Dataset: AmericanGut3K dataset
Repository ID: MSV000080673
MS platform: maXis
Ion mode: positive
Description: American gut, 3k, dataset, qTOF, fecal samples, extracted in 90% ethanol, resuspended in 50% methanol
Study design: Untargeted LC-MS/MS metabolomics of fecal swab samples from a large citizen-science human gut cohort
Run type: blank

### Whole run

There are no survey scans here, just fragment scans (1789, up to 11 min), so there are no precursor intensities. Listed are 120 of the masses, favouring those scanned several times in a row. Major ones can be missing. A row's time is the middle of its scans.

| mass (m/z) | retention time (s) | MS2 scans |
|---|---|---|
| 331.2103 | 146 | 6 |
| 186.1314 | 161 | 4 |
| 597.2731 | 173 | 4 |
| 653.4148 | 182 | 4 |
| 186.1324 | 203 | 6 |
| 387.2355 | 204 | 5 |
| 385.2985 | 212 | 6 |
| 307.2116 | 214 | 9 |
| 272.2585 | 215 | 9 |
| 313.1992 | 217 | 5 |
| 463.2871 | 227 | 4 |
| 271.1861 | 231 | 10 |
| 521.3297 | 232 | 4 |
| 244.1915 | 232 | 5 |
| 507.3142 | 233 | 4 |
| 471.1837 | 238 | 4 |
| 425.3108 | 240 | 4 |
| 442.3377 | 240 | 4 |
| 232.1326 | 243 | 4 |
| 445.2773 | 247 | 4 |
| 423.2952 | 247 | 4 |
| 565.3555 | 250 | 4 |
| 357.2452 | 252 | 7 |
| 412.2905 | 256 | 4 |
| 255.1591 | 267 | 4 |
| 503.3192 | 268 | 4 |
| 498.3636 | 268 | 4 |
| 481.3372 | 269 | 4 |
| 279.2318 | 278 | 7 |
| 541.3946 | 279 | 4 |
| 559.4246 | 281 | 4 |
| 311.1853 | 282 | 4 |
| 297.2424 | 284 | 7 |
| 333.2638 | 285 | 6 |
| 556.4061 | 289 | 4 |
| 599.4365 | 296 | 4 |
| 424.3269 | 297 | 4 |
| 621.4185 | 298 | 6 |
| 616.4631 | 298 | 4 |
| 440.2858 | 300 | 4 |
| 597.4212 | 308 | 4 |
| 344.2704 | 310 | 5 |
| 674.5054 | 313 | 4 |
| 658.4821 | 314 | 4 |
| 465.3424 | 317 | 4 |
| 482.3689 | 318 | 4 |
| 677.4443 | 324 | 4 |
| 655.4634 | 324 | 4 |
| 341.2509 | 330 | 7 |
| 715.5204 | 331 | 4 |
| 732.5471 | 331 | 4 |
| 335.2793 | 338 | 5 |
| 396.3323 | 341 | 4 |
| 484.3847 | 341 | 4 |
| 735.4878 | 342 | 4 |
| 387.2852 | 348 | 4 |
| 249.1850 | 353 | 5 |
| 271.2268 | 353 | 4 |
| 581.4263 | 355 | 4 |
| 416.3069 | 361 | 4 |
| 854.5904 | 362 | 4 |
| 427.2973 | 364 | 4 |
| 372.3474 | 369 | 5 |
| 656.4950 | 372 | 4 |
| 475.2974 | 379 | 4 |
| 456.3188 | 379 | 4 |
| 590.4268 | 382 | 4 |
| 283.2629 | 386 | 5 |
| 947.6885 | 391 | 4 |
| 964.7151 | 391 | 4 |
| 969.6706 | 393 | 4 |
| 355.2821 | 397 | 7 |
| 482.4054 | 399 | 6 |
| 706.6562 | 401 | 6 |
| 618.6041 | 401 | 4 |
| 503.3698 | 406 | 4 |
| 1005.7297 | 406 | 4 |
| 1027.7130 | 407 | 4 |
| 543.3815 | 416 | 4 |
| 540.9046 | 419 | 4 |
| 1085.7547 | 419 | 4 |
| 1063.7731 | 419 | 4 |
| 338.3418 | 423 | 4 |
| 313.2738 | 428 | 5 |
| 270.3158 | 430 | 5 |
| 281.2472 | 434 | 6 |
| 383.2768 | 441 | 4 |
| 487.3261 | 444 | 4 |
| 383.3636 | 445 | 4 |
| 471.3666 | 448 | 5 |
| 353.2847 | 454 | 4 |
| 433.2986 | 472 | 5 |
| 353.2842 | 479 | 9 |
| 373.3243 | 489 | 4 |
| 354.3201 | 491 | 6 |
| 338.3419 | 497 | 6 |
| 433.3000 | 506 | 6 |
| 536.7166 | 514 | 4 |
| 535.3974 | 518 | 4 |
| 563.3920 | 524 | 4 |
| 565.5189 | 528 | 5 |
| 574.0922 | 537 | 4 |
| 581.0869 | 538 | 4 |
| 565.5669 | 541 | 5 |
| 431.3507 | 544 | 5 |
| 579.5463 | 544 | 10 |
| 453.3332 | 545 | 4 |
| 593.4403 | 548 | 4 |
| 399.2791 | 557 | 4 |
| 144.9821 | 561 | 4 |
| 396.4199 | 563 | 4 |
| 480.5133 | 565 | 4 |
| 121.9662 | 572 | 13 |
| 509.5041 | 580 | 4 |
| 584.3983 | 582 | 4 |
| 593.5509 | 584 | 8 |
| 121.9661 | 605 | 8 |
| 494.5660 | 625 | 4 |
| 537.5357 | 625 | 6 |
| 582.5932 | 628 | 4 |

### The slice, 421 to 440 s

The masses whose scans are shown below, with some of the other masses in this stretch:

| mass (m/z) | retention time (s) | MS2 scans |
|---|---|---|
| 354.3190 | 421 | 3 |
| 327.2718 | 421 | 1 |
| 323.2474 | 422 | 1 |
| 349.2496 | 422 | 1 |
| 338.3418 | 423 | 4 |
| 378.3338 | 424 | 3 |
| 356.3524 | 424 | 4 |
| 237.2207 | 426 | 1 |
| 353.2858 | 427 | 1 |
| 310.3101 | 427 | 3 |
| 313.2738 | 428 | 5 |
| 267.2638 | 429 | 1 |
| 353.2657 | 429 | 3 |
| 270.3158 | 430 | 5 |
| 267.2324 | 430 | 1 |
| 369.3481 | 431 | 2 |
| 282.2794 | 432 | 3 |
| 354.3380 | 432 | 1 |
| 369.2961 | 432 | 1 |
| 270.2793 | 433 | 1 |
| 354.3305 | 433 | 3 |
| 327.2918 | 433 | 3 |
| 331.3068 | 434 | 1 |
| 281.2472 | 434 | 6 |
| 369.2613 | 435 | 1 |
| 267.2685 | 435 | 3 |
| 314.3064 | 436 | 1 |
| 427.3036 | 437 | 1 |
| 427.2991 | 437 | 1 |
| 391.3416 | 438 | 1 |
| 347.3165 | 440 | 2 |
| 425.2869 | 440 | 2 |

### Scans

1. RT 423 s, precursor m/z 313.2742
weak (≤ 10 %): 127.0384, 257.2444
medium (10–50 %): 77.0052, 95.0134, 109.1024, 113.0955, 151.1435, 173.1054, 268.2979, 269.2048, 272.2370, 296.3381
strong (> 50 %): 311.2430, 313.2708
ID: Tentative composition C19H37O3+. A better scan would help confirm this.

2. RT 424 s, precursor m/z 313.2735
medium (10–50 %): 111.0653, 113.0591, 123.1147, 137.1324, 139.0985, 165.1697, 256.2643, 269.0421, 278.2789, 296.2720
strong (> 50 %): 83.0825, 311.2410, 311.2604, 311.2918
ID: Small ions: 137.1324 C10H17+, 111.0653 C4H7N4+.

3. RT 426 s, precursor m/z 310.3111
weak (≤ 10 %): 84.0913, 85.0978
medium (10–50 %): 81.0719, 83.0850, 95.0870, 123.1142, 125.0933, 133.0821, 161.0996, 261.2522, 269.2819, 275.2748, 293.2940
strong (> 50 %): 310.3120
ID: Tentative composition C20H40NO+.

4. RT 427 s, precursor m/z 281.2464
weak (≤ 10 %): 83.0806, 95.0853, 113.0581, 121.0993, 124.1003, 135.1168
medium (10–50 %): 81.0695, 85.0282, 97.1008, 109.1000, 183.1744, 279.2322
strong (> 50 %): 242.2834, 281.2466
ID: The ion is C18H33O2+. A better scan would help confirm this.

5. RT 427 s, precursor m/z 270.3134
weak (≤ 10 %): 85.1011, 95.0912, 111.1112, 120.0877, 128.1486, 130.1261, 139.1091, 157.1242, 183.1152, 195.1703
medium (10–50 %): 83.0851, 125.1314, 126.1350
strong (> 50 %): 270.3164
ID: The ion is C18H40N+. A better scan would help confirm this.

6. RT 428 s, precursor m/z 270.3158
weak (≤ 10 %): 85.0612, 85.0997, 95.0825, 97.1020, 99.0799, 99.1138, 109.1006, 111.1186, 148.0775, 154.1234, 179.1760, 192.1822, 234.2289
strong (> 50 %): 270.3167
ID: The ion is C18H40N+.

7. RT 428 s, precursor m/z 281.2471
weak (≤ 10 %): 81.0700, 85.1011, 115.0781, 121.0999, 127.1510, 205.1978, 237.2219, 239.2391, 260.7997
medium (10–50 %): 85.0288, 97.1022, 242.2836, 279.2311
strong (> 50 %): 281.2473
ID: Tentative composition C18H33O2+.

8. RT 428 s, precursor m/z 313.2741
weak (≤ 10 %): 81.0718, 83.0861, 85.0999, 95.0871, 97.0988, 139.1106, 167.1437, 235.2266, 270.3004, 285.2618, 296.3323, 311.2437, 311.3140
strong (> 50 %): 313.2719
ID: Tentative composition C19H37O3+.

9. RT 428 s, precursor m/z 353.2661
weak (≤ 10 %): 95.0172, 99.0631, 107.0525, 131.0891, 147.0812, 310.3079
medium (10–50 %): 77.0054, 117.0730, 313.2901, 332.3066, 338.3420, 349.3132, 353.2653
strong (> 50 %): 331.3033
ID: The ion is C19H38NaO4+. Another ion of the same compound would help confirm this. Some main peaks are unassigned, so the spectrum may be mixed.

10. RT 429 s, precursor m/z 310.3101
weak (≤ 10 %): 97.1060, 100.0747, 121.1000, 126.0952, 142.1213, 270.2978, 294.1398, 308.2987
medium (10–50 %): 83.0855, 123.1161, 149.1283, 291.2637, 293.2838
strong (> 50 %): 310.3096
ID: Tentative composition C20H40NO+.

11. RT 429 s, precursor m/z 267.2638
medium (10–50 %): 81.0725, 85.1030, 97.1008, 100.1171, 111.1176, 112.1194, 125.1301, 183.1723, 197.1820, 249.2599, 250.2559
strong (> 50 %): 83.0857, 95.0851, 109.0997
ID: Unassigned.

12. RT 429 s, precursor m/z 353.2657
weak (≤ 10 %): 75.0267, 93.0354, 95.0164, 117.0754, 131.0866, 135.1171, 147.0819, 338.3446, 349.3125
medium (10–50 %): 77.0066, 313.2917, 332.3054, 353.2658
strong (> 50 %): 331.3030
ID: The ion is C19H38NaO4+. Another ion of the same compound would help confirm this. Some main peaks are unassigned, so the spectrum may be mixed.

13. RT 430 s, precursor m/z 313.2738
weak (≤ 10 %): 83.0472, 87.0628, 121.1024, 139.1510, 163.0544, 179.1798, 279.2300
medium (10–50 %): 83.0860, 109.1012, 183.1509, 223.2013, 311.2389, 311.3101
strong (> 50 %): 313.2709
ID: Tentative composition C19H37O3+.

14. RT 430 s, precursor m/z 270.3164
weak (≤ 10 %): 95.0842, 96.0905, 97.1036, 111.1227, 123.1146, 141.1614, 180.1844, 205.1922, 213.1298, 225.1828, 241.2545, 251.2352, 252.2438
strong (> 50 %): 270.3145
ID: The ion is C18H40N+. A better scan would help confirm this.

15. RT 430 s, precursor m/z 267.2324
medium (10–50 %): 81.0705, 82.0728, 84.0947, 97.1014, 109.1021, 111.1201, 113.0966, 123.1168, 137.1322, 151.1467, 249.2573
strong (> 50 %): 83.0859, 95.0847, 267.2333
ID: Tentative composition C17H31O2+. (p = 0.84)

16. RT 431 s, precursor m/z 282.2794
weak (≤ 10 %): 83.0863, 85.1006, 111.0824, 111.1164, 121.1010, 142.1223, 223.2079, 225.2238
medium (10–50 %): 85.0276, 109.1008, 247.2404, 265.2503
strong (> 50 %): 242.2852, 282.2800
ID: Probably FA 18:1 amide, C18H35NO, as [M+H]+. (p = 0.75)

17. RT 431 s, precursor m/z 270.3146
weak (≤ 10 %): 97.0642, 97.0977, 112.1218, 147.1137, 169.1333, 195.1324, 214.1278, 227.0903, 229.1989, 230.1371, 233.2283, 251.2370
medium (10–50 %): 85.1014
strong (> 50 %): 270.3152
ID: The ion is C18H40N+.

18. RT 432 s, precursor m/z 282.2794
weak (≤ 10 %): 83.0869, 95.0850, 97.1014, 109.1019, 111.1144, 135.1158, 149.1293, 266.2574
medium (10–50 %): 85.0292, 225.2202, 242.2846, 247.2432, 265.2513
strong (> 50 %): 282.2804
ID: C18H36NO+; most likely C18H35NO as [M+H]+. No structure assigned. (p = 0.84)

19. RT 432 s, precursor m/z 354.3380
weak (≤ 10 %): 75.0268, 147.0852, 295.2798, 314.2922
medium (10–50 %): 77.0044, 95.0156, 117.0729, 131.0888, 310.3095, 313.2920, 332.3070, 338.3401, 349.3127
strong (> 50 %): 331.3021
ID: No confident match or formula.

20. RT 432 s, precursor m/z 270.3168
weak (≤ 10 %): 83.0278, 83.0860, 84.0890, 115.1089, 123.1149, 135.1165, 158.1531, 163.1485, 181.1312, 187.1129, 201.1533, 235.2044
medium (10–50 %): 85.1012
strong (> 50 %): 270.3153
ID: The ion is C18H40N+. A better scan would help confirm this.

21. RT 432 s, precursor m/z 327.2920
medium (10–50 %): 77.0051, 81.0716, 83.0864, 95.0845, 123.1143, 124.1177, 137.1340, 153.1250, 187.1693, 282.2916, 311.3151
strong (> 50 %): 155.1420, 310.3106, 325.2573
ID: Small ions: 83.0864 C6H11+.

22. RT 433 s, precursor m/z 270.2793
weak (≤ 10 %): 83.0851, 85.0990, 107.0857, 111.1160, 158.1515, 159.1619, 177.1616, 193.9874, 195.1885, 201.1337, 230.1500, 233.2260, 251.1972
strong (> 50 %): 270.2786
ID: C17H36NO+; most likely C17H35NO as [M+H]+. No structure assigned.

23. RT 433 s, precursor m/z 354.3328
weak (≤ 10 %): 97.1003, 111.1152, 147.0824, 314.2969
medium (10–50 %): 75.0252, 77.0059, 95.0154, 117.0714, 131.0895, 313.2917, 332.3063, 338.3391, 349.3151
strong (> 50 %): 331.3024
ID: Small ions: 97.1003 C7H13+.

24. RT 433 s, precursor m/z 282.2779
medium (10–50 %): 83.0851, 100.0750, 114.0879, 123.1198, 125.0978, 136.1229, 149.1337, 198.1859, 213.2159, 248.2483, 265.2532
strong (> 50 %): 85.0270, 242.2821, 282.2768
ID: The ion is C18H36NO+. A better scan would help confirm this.

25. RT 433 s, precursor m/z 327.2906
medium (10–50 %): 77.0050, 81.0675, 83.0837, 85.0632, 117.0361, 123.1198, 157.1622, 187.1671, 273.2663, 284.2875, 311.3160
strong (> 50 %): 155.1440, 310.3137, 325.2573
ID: No annotation.

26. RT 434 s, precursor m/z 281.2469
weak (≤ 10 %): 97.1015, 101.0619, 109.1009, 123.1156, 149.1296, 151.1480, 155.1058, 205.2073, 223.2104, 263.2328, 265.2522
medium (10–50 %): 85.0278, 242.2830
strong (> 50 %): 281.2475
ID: The ion is C18H33O2+.

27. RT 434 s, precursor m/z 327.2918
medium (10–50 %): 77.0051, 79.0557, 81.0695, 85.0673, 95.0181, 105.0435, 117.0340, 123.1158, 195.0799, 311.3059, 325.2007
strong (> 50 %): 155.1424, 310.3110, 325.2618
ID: Small ions: 123.1158 C9H15+, 81.0695 C6H9+.

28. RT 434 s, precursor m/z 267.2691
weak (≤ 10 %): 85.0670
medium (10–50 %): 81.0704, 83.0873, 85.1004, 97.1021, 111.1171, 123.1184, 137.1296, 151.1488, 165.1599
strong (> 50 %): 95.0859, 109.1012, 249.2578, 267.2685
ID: The ion is C18H35O+. (p = 1.00)

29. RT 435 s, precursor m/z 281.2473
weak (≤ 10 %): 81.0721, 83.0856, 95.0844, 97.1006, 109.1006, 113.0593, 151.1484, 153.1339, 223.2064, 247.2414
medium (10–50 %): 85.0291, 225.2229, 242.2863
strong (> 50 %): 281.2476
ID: Tentative composition C18H33O2+. (p = 0.84)

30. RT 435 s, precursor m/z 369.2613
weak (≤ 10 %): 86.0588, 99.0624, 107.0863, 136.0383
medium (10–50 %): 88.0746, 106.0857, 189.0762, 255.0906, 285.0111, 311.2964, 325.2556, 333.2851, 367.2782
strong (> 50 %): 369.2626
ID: Losses from the precursor: HCl to 333.2851. Small ions: 106.0857 C4H12NO2+, 88.0746 C4H10NO+, 86.0588 C4H8NO+.

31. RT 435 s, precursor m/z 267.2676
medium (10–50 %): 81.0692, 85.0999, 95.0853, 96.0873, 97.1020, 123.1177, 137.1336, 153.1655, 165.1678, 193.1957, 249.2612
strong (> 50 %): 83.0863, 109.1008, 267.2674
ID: The ion is C18H35O+. A better scan would help confirm this. (p = 0.98)

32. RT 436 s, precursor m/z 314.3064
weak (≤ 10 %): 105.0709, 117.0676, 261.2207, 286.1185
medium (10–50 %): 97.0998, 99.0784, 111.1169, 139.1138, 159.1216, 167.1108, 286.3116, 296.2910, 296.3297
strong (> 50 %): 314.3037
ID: Tentative composition C19H40NO2+.

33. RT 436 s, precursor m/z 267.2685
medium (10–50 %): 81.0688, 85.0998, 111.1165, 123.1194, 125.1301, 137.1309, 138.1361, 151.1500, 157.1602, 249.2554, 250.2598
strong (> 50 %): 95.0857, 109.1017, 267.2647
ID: Small ions: 111.1165 C8H15+, 109.1017 C8H13+, 95.0857 C7H11+.

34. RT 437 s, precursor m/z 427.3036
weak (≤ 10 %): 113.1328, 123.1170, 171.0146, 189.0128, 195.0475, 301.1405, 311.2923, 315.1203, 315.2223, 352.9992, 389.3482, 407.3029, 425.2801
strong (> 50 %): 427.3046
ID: Small ions: 123.1170 C9H15+, 113.1328 C8H17+.

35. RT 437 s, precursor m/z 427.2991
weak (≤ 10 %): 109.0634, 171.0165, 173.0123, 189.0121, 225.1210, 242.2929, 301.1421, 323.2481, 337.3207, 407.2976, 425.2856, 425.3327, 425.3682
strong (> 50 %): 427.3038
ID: No annotation.

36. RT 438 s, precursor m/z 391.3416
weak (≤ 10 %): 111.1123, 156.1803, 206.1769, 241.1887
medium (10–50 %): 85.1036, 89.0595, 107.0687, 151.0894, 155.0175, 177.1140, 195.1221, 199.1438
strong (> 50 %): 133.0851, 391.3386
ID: C22H47O5+; most likely C22H46O5 as [M+H]+. No structure assigned.

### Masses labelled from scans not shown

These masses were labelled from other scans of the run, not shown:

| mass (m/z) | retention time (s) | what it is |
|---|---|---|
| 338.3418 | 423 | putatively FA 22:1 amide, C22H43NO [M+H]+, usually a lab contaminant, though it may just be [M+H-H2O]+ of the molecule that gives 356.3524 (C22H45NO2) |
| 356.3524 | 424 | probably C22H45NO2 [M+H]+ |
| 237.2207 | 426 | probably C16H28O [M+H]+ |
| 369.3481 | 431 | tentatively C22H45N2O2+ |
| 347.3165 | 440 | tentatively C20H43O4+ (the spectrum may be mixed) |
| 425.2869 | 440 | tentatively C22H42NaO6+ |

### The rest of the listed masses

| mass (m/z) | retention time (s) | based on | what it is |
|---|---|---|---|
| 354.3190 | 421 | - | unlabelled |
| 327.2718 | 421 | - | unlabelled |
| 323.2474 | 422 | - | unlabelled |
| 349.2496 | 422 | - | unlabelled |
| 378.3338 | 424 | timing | probably [M+Na]+ of the molecule that gives 356.3524 (C22H45NO2) |
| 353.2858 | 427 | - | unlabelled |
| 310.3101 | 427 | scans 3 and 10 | tentatively C20H40NO+ |
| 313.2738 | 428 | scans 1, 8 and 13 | tentatively C19H37O3+ |
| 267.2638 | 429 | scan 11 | unlabelled |
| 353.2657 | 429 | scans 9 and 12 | probably C19H38NaO4+ (the spectrum may be mixed) |
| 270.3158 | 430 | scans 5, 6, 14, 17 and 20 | probably C18H40N+ |
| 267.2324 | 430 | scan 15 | tentatively C17H31O2+ |
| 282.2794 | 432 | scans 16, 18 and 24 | likely FA 18:1 amide, C18H35NO [M+H]+, usually a lab contaminant |
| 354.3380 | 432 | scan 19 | unlabelled |
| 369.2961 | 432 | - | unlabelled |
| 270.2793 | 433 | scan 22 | probably C17H35NO [M+H]+ |
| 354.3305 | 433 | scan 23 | unlabelled |
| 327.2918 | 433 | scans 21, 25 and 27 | unlabelled |
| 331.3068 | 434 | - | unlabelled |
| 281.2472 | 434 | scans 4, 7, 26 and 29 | probably C18H33O2+ |
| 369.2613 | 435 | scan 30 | unlabelled |
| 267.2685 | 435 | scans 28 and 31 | C18H35O+ |
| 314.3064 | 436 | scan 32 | tentatively C19H40NO2+ |
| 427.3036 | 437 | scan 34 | unlabelled |
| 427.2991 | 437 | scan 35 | unlabelled |
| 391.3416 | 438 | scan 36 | probably C22H46O5 [M+H]+ |

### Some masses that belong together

- At 424 s, 2 masses probably come from one molecule, C22H45NO2: 356.3524 [M+H]+ and 378.3338 [M+Na]+.